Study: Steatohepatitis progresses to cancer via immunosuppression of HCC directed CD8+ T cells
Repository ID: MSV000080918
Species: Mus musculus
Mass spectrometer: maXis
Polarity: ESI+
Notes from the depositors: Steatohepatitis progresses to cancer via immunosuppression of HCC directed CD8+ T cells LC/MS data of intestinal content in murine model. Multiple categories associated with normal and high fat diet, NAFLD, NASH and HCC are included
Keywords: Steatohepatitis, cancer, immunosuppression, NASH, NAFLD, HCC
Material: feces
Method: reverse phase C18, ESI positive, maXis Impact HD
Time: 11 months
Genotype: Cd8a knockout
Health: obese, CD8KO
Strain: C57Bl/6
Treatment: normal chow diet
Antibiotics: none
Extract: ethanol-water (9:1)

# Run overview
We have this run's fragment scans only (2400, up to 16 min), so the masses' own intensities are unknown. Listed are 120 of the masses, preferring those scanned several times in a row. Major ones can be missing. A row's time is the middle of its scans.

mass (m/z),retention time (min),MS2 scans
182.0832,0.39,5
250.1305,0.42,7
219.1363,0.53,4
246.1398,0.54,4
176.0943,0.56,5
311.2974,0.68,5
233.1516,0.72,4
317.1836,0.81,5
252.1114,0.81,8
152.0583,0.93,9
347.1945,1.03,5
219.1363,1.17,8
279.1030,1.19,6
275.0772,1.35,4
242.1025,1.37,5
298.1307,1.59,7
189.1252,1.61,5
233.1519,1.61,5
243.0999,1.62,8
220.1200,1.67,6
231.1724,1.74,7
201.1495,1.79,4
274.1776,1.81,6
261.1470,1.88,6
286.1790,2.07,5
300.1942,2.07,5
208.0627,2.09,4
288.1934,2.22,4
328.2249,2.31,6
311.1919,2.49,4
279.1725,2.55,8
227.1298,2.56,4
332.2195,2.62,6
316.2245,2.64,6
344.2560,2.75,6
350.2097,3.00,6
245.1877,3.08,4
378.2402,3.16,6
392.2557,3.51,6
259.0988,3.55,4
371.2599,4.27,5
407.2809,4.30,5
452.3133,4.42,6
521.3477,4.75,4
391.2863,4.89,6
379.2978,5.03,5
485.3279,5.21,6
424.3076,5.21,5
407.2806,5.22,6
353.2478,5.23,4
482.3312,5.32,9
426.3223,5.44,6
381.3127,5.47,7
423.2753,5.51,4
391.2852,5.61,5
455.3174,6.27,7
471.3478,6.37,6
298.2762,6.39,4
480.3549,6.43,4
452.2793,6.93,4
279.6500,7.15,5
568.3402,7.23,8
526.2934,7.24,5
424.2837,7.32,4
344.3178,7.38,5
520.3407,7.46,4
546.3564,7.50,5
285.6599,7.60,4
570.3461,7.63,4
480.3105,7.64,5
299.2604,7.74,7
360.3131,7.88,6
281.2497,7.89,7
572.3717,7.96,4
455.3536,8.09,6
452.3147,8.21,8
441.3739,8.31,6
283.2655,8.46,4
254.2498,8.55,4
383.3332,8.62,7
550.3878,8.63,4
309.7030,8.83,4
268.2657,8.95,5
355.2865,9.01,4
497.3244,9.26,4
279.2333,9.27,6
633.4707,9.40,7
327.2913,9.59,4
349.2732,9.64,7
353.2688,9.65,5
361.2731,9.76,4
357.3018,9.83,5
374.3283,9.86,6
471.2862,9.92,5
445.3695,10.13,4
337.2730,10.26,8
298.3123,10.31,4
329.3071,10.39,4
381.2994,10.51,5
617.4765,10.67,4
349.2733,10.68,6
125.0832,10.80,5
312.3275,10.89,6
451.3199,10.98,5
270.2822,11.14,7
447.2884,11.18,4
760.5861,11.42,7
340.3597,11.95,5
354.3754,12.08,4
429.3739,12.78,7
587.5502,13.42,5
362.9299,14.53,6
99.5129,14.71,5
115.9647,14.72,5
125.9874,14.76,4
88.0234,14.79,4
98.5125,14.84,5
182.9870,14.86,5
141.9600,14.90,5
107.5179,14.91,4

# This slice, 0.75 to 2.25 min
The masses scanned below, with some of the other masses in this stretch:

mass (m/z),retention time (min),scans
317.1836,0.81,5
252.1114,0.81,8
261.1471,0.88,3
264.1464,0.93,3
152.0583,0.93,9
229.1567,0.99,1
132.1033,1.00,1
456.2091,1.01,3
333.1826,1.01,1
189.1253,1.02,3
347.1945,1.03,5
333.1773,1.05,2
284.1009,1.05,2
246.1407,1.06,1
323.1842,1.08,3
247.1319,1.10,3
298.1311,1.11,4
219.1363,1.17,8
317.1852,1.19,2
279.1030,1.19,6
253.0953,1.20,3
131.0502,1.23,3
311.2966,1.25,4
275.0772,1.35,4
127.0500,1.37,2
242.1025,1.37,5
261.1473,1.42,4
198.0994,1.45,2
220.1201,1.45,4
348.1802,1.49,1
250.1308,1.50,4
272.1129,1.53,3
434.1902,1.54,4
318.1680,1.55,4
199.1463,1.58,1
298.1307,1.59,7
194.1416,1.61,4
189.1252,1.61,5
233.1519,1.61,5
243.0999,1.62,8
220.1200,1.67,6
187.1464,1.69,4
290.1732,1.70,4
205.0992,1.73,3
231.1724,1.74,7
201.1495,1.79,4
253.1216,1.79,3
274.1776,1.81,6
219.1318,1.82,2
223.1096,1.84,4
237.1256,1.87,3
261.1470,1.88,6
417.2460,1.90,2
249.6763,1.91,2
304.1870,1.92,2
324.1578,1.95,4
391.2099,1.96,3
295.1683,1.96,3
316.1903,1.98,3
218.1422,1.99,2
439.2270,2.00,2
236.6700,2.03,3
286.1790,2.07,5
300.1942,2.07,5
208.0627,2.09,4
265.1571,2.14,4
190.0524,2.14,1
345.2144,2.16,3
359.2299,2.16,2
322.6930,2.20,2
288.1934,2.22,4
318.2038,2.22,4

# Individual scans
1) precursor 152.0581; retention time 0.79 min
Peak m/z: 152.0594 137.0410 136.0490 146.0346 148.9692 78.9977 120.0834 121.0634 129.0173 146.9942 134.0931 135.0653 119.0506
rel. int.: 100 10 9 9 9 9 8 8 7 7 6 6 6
Ion formula probably C5H6N5O+. This scan alone may not settle the call.

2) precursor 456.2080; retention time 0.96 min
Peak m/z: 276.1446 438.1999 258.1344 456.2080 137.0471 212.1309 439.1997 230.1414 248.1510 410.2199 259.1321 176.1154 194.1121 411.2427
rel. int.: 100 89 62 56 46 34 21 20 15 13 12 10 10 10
Likely formula C18H33NO12 ([M+H]+, ion C18H34NO12+). This scan alone may not settle the call. Estimated probability 0.76.
Assigned peaks:
  212.1309 C11H18NO3+
  230.1414 C11H20NO4+
  248.1510 C11H22NO5+
  258.1344 C12H20NO5+
  259.1321 C16H19O3+
  276.1446 C12H22NO6+
  438.1999 C18H32NO11+ loss of H2O
  456.2080 C18H34NO12+ (precursor)
Candidates for C18H33NO12 [M+H]+, with the chance of each:
  0.23 CC(C)CC(NCC1(O)OCC(O)C(OC2OC(CO)C(O)C(O)C2O)C1O)C(=O)O
  0.15 CC(C)CC(NCC1(O)OC(CO)C(OC2OC(CO)C(O)C(O)C2O)C1O)C(=O)O
  0.62 not listed

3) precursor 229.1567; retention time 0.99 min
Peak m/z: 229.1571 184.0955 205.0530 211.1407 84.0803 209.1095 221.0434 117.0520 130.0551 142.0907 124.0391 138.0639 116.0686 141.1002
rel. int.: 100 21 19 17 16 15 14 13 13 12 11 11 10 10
Ion formula probably C11H21N2O3+. The call may need more than this one scan.

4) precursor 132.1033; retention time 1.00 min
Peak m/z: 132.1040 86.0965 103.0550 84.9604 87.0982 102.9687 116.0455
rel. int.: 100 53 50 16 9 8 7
The ion is C6H14NO2+. This scan alone may not settle the call.

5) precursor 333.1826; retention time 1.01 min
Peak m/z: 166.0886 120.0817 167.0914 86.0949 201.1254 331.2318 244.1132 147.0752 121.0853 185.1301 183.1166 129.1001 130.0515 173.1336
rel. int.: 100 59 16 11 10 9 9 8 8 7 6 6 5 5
Likely formula C18H24N2O4 ([M+H]+, ion C18H25N2O4+). This scan alone may not settle the call. Estimated probability 0.76.
Assigned peaks:
  120.0817 C8H10N+
  130.0515 C5H8NO3+
  166.0886 C9H12NO2+
  173.1336 C13H17+
  183.1166 C14H15+
  185.1301 C9H17N2O2+
  201.1254 C9H17N2O3+
  244.1132 C18H14N+

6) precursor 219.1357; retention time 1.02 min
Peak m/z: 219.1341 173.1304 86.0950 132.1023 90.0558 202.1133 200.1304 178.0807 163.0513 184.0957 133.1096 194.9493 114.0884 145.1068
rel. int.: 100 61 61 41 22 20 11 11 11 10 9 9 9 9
Likely formula C9H18N2O4 ([M+H]+, ion C9H19N2O4+).

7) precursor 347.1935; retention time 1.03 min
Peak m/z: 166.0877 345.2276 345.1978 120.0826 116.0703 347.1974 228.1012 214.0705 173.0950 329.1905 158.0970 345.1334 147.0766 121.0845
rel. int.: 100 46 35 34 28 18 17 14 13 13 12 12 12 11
Ion formula probably C14H27N4O6+. This scan alone may not settle the call. Estimated probability 0.71.
Assigned peaks:
  116.0703 C5H10NO2+
  120.0826 C8H10N+
  147.0766 C5H11N2O3+
  158.0970 C11H12N+
  166.0877 C9H12NO2+
  228.1012 C9H14N3O4+
  347.1974 C14H27N4O6+ (precursor)

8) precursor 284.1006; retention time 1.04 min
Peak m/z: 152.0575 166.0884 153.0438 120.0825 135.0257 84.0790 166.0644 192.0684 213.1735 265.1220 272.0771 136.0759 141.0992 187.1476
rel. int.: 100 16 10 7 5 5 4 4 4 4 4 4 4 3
Likely formula C10H13N5O5 ([M+H]+, ion C10H14N5O5+). Estimated probability 0.88.
Assigned peaks:
  120.0825 C8H10N+
  152.0575 C5H6N5O+

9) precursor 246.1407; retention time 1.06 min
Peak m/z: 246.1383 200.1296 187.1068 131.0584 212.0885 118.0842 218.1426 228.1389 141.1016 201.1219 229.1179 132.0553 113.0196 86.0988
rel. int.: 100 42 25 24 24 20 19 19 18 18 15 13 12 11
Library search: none. Formula: undetermined. Fragments with one fitting formula: 86.0988 C5H12N+.

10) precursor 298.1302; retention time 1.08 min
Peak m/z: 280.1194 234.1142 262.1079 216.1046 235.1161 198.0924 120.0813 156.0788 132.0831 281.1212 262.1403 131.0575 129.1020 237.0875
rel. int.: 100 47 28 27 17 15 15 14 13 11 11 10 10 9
Likely formula C14H19NO6 ([M+H]+, ion C14H20NO6+). Estimated probability 0.90.
Assigned peaks:
  120.0813 C8H10N+
  132.0831 C9H10N+
  198.0924 C13H12NO+
  216.1046 C13H14NO2+
  234.1142 C13H16NO3+ loss of CH2O2 + H2O
  262.1079 C14H16NO4+ loss of 2 H2O
  280.1194 C14H18NO5+ loss of H2O
Candidates for C14H19NO6 [M+H]+, with the chance of each:
  0.24 O=C(O)C(Cc1ccccc1)NCC1(O)OCC(O)C1O
  0.19 O=C(O)C(Cc1ccccc1)NCC(=O)C(O)C(O)CO
  0.57 not listed

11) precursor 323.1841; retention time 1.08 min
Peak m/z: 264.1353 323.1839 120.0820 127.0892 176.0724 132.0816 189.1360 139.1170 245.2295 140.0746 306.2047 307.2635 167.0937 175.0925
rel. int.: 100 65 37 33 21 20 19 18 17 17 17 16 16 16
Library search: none. Formula: undetermined. Fragments with one fitting formula: 127.0892 C6H11N2O+, 120.0820 C8H10N+.

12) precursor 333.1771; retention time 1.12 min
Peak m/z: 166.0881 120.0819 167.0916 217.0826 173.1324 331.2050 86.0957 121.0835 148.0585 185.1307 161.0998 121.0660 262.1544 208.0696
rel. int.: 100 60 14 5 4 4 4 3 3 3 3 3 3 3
Ion formula probably C18H23N2O4+. What was isolated is the M+2 isotope of that ion. Estimated probability 0.77.

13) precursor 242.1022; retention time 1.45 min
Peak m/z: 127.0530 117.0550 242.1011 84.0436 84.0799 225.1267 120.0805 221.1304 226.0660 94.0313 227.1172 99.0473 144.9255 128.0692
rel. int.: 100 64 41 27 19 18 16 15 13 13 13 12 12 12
Ion formula probably C11H16NO5+. This scan alone may not settle the call.

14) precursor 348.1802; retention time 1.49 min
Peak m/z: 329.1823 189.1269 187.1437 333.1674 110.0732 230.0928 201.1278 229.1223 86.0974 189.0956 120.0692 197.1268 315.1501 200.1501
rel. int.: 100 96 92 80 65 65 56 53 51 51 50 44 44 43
Likely formula C14H25N3O7 ([M+H]+, ion C14H26N3O7+). This scan alone may not settle the call. Estimated probability 0.81.
Assigned peaks:
  86.0974 C5H12N+
  187.1437 C9H19N2O2+
  230.0928 C12H12N3O2+

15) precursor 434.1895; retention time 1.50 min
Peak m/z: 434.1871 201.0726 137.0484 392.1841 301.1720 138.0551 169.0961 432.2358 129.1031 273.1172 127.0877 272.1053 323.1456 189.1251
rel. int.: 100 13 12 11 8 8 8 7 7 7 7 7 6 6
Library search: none. Formula: undetermined.

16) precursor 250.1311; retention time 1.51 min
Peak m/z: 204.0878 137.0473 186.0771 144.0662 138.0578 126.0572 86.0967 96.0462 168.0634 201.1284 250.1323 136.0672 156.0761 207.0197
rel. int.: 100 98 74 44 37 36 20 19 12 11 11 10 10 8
Tentatively CCOC1OC(CO)C(O)C(O)C1NC(C)=O (C10H19NO6, [M+H]+). Estimated probability 0.64. Likely class: Organooxygen compounds.
Assigned peaks:
  86.0967 C5H12N+
  96.0462 C5H6NO+
  126.0572 C6H8NO2+
  144.0662 C6H10NO3+
  186.0771 C8H12NO4+
  204.0878 C8H14NO5+ loss of C2H6O
  250.1323 C10H20NO6+ (precursor)
Candidates for C10H19NO6 [M+H]+, with the chance of each:
  0.64 CCOC1OC(CO)C(O)C(O)C1NC(C)=O
  0.03 COC1OC(CO)C(O)C(OC)C1NC(C)=O
  0.33 not listed

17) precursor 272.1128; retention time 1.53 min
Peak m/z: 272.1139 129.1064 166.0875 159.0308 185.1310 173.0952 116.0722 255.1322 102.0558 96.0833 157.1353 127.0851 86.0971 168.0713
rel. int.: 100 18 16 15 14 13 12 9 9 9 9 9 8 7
Appears at about the same time as scan 16, and the two masses fit one molecule, C10H19NO6, as [M+H]+ there and [M+Na]+ here. So this ion is probably C10H19NNaO6+.

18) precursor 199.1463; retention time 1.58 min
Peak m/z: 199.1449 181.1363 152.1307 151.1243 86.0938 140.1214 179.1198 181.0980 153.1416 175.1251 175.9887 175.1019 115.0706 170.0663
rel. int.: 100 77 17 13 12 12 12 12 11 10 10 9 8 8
The ion is C10H19N2O2+. This scan alone may not settle the call.

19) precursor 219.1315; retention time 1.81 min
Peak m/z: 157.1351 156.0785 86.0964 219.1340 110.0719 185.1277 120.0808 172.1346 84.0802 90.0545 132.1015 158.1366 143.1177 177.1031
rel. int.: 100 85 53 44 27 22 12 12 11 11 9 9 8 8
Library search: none. Formula: undetermined. Fragments with one fitting formula: 90.0545 C3H8NO2+, 86.0964 C5H12N+, 84.0802 C5H10N+.

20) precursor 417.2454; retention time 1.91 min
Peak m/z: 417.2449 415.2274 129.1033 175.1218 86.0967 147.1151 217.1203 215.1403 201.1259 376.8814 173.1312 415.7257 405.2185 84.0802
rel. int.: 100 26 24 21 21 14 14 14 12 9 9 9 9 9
Likely formula C17H32N6O6 ([M+H]+, ion C17H33N6O6+). This scan alone may not settle the call. Estimated probability 0.73.
Assigned peaks:
  84.0802 C5H10N+
  86.0967 C5H12N+
  129.1033 C6H13N2O+
  147.1151 C6H15N2O2+
  173.1312 C8H17N2O2+
  201.1259 C9H17N2O3+
  215.1403 C10H19N2O3+
  417.2449 C17H33N6O6+ (precursor)

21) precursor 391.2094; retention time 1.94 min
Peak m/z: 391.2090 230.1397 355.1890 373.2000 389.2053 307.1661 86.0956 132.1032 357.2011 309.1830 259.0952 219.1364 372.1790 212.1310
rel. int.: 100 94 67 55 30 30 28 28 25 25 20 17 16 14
Likely formula C17H30N2O8 ([M+H]+, ion C17H31N2O8+). This scan alone may not settle the call. Estimated probability 0.87.
Assigned peaks:
  86.0956 C5H12N+
  132.1032 C6H14NO2+
  212.1310 C11H18NO3+
  219.1364 C9H19N2O4+
  230.1397 C11H20NO4+
  307.1661 C16H23N2O4+
  309.1830 C16H25N2O4+
  355.1890 C17H27N2O6+ loss of 2 H2O
  373.2000 C17H29N2O7+ loss of H2O
  391.2090 C17H31N2O8+ (precursor)
Candidates for C17H30N2O8 [M+H]+, with the chance of each:
  0.14 CC(C)CC(NCC(=O)C(O)C(O)C(O)CO)C(=O)N1CCCC1C(=O)O (in silico)
  0.86 not listed

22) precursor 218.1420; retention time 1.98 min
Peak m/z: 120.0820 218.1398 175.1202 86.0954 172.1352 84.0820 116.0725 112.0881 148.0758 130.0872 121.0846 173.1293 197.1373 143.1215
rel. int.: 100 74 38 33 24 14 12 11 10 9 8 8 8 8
Ion formula probably C10H20NO4+. This scan alone may not settle the call. Estimated probability 0.81.
Assigned peaks:
  84.0820 C5H10N+
  86.0954 C5H12N+
  116.0725 C5H10NO2+
  120.0820 C8H10N+
  130.0872 C6H12NO2+ loss of C4H8O2
  148.0758 C9H10NO+
  172.1352 C9H18NO2+ loss of CH2O2
  218.1398 C10H20NO4+ (precursor)

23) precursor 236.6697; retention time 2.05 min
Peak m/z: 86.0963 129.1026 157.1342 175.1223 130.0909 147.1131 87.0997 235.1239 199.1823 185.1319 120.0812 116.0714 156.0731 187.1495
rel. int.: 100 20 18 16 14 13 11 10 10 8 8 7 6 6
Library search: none. Formula: undetermined.

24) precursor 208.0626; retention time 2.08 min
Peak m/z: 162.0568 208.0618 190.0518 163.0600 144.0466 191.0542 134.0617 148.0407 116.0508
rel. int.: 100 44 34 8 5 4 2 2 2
Likely formula C10H9NO4 ([M+H]+, ion C10H10NO4+). Estimated probability 0.98.
Assigned peaks:
  144.0466 C9H6NO+ loss of CH2O2 + H2O
  162.0568 C9H8NO2+ loss of CH2O2
  190.0518 C10H8NO3+ loss of H2O
  208.0618 C10H10NO4+ (precursor)
Candidates for C10H9NO4 [M+H]+, with the chance of each:
  0.08 2-(6-hydroxy-2-oxo-1,3-dihydroindol-3-yl)acetic acid, O=C(O)CC1C(=O)Nc2cc(O)ccc21
  0.07 2-(7-hydroxy-2-oxo-1,3-dihydroindol-3-yl)acetic acid, O=C(O)CC1C(=O)Nc2c(O)cccc21
  0.05 2-(5-hydroxy-2-oxo-1,3-dihydroindol-3-yl)acetic acid, O=C(O)CC1C(=O)Nc2ccc(O)cc21 (in silico)
  0.80 not listed

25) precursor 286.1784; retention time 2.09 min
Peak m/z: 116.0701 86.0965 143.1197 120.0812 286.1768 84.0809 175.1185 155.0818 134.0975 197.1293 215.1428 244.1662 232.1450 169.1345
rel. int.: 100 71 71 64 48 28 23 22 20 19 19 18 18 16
Likely formula C13H23N3O4 ([M+H]+, ion C13H24N3O4+). Estimated probability 0.83.
Assigned peaks:
  84.0809 C5H10N+
  86.0965 C5H12N+
  116.0701 C5H10NO2+
  120.0812 C8H10N+
  134.0975 C9H12N+
  143.1197 C7H15N2O+
  155.0818 C7H11N2O2+
  169.1345 C9H17N2O+
  197.1293 C10H17N2O2+ loss of C3H7NO2
  232.1450 C13H18N3O+ loss of 3 H2O
  244.1662 C11H22N3O3+ loss of C2H2O
  286.1768 C13H24N3O4+ (precursor)
Candidates for C13H23N3O4 [M+H]+, with the chance of each:
  0.19 CC(C)CC(N)C(=O)NCC(=O)N1CCCC1C(=O)O
  0.09 Ile-Gly-Pro, CCC(C)C(N)C(=O)NCC(=O)N1CCCC1C(=O)O
  0.07 Gly-Leu-Pro, CC(C)CC(NC(=O)CN)C(=O)N1CCCC1C(=O)O
  0.05 Gly-Ile-Pro, CCC(C)C(NC(=O)CN)C(=O)N1CCCC1C(=O)O
  0.04 Ala-Val-Pro, CC(N)C(=O)NC(C(=O)N1CCCC1C(=O)O)C(C)C
  0.56 not listed

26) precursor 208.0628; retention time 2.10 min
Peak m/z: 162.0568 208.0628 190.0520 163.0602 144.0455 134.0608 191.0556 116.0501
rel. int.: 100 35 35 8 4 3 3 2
Likely formula C10H9NO4 ([M+H]+, ion C10H10NO4+). Estimated probability 0.98.
Assigned peaks:
  162.0568 C9H8NO2+ loss of CH2O2
  190.0520 C10H8NO3+ loss of H2O
  208.0628 C10H10NO4+ (precursor)
Candidates for C10H9NO4 [M+H]+, with the chance of each:
  0.08 2-(6-hydroxy-2-oxo-1,3-dihydroindol-3-yl)acetic acid, O=C(O)CC1C(=O)Nc2cc(O)ccc21
  0.07 2-(7-hydroxy-2-oxo-1,3-dihydroindol-3-yl)acetic acid, O=C(O)CC1C(=O)Nc2c(O)cccc21
  0.05 2-(5-hydroxy-2-oxo-1,3-dihydroindol-3-yl)acetic acid, O=C(O)CC1C(=O)Nc2ccc(O)cc21 (in silico)
  0.80 not listed

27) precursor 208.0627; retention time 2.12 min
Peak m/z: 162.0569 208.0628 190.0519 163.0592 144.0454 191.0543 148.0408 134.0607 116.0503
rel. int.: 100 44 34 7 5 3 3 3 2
Likely formula C10H9NO4 ([M+H]+, ion C10H10NO4+). Estimated probability 0.98.
Assigned peaks:
  144.0454 C9H6NO+ loss of CH2O2 + H2O
  162.0569 C9H8NO2+ loss of CH2O2
  190.0519 C10H8NO3+ loss of H2O
  208.0628 C10H10NO4+ (precursor)
Candidates for C10H9NO4 [M+H]+, with the chance of each:
  0.08 2-(6-hydroxy-2-oxo-1,3-dihydroindol-3-yl)acetic acid, O=C(O)CC1C(=O)Nc2cc(O)ccc21
  0.07 2-(7-hydroxy-2-oxo-1,3-dihydroindol-3-yl)acetic acid, O=C(O)CC1C(=O)Nc2c(O)cccc21
  0.05 2-(5-hydroxy-2-oxo-1,3-dihydroindol-3-yl)acetic acid, O=C(O)CC1C(=O)Nc2ccc(O)cc21 (in silico)
  0.80 not listed

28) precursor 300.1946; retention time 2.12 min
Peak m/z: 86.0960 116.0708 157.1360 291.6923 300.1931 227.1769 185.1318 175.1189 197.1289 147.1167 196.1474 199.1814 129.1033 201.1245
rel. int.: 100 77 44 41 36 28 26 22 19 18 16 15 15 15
Likely formula C14H25N3O4 ([M+H]+, ion C14H26N3O4+). Estimated probability 0.94.
Assigned peaks:
  86.0960 C5H12N+
  116.0708 C5H10NO2+
  129.1033 C6H13N2O+
  147.1167 C11H15+
  157.1360 C8H17N2O+
  197.1289 C10H17N2O2+
  199.1814 C11H23N2O+
  201.1245 C9H17N2O3+ loss of C5H9NO
  227.1769 C12H23N2O2+ loss of C2H3NO2
  300.1931 C14H26N3O4+ (precursor)

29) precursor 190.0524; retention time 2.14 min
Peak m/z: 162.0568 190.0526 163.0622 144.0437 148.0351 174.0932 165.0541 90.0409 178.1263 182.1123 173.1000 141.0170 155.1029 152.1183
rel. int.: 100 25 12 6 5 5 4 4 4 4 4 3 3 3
Comes out with scan 24, and together they fit one molecule, C10H9NO4, as [M+H]+ there and [M+H-H2O]+ here. So this ion is probably C10H8NO3+.
Assigned peaks:
  144.0437 C9H6NO+ loss of CH2O2
  162.0568 C9H8NO2+ loss of CO
  190.0526 C10H8NO3+ (precursor)
Candidates for C10H7NO3 [M+H]+, with the chance of each:
  0.07 Kynurenic acid, O=C(O)c1cc(=O)c2ccccc2[nH]1
  0.04 8-hydroxy-2-quinolinecarboxylic acid, O=C(O)c1ccc2cccc(O)c2n1
  0.04 2,8b-dihydro-1aH-oxireno[2,3-a][3]benzazepine-3,4-dione, O=C1NC2OC2c2ccccc2C1=O
  0.85 not listed

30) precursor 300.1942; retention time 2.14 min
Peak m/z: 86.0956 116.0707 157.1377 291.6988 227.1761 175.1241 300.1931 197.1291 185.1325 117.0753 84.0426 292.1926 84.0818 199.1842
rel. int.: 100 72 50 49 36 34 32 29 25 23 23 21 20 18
Likely formula C14H25N3O4 ([M+H]+, ion C14H26N3O4+). Estimated probability 0.93.
Assigned peaks:
  84.0818 C5H10N+
  86.0956 C5H12N+
  116.0707 C5H10NO2+
  175.1241 C11H15N2+
  197.1291 C10H17N2O2+
  227.1761 C12H23N2O2+ loss of C2H3NO2
  300.1931 C14H26N3O4+ (precursor)

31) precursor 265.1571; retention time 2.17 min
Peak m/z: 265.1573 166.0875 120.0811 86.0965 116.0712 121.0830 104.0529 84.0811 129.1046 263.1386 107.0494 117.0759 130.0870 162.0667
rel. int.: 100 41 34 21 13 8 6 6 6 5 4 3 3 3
Likely formula C14H20N2O3 ([M+H]+, ion C14H21N2O3+). Estimated probability 0.92. Likely class: Carboxylic acids and derivatives.
Assigned peaks:
  84.0811 C5H10N+
  86.0965 C5H12N+
  107.0494 C7H7O+
  116.0712 C5H10NO2+
  120.0811 C8H10N+
  129.1046 C6H13N2O+
  130.0870 C6H12NO2+
  166.0875 C9H12NO2+ loss of C5H9NO
  265.1573 C14H21N2O3+ (precursor)

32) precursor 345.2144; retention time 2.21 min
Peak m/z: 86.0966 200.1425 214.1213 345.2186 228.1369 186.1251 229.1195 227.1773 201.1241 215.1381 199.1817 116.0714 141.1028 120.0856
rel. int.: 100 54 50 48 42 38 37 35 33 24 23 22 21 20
Likely formula C15H28N4O5 ([M+H]+, ion C15H29N4O5+). Estimated probability 0.96.
Assigned peaks:
  86.0966 C5H12N+
  116.0714 C5H10NO2+
  141.1028 C7H13N2O+
  186.1251 C8H16N3O2+
  199.1817 C11H23N2O+
  201.1241 C9H17N2O3+
  215.1381 C10H19N2O3+
  227.1773 C12H23N2O2+
  228.1369 C10H18N3O3+
  229.1195 C10H17N2O4+
  345.2186 C15H29N4O5+ (precursor)

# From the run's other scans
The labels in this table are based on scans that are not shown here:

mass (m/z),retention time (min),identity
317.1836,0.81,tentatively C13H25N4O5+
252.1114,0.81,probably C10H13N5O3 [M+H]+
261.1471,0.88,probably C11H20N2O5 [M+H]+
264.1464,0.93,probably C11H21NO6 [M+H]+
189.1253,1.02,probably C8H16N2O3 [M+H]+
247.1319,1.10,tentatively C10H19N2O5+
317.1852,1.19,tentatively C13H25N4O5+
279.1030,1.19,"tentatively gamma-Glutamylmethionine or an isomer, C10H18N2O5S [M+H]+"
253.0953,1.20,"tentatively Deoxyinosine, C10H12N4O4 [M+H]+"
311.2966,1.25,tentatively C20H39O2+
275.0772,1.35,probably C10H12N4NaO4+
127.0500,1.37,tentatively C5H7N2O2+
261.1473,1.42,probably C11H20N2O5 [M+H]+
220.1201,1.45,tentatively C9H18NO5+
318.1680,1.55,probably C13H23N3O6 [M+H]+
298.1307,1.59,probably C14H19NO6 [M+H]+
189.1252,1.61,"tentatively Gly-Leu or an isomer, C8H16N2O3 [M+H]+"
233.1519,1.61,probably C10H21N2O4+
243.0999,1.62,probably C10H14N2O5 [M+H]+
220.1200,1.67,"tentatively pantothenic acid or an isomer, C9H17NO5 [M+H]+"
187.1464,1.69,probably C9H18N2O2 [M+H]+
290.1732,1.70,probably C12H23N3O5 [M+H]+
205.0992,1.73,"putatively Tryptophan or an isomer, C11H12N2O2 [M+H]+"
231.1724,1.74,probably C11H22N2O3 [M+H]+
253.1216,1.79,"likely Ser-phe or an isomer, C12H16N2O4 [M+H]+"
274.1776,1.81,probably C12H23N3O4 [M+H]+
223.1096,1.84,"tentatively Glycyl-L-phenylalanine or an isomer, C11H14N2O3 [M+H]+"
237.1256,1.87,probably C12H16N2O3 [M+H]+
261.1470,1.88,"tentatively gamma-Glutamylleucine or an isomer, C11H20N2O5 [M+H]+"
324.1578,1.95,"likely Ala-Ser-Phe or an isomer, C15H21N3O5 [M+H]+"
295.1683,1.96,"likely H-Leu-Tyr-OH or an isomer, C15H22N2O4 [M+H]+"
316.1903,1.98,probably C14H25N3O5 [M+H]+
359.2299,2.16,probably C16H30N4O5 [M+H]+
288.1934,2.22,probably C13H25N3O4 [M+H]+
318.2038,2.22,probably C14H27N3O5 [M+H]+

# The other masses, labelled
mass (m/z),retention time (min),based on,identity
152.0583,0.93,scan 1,tentatively C5H6N5O+
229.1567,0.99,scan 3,tentatively C11H21N2O3+
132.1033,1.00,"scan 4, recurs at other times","probably C6H14NO2+ (perhaps background, or a peak's tail)"
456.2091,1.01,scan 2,probably C18H33NO12 [M+H]+
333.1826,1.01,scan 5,probably C18H24N2O4 [M+H]+
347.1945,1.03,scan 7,tentatively C14H27N4O6+
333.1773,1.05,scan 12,perhaps an isotope peak of C18H23N2O4+
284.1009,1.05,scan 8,probably C10H13N5O5 [M+H]+
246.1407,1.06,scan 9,unassigned
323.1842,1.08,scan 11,unassigned
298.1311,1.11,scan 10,probably C14H19NO6 [M+H]+
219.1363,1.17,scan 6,probably C9H18N2O4 [M+H]+
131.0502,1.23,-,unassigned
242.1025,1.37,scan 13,tentatively C11H16NO5+
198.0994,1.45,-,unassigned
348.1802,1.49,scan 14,probably C14H25N3O7 [M+H]+
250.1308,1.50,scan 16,"tentatively CCOC1OC(CO)C(O)C(O)C1NC(C)=O, C10H19NO6 [M+H]+"
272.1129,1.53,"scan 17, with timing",probably [M+Na]+ of the molecule that gives 250.1308 (tentatively CCOC1OC(CO)C(O)C(O)C1NC(C)=O)
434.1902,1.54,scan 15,unassigned
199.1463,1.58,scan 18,probably C10H19N2O2+
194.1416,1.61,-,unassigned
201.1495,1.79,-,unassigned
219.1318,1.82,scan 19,unassigned
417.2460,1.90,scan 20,probably C17H32N6O6 [M+H]+
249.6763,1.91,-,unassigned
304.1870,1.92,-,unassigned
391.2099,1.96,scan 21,probably C17H30N2O8 [M+H]+
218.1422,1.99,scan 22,tentatively C10H20NO4+
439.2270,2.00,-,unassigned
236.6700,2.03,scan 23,unassigned
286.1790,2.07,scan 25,probably C13H23N3O4 [M+H]+
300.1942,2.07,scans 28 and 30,probably C14H25N3O4 [M+H]+
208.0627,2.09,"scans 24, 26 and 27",probably C10H9NO4 [M+H]+
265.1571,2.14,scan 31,probably C14H20N2O3 [M+H]+
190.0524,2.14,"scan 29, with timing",probably [M+H-H2O]+ of the molecule that gives 208.0627 (C10H9NO4)
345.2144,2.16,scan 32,probably C15H28N4O5 [M+H]+
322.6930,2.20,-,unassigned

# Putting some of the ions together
- At 1.50 min, 2 masses probably come from one molecule, tentatively CCOC1OC(CO)C(O)C(O)C1NC(C)=O (C10H19NO6): 250.1308 [M+H]+ and 272.1129 [M+Na]+.
- At 2.09 min, 2 masses probably come from one molecule, C10H9NO4: 208.0627 [M+H]+ and 190.0524 [M+H-H2O]+.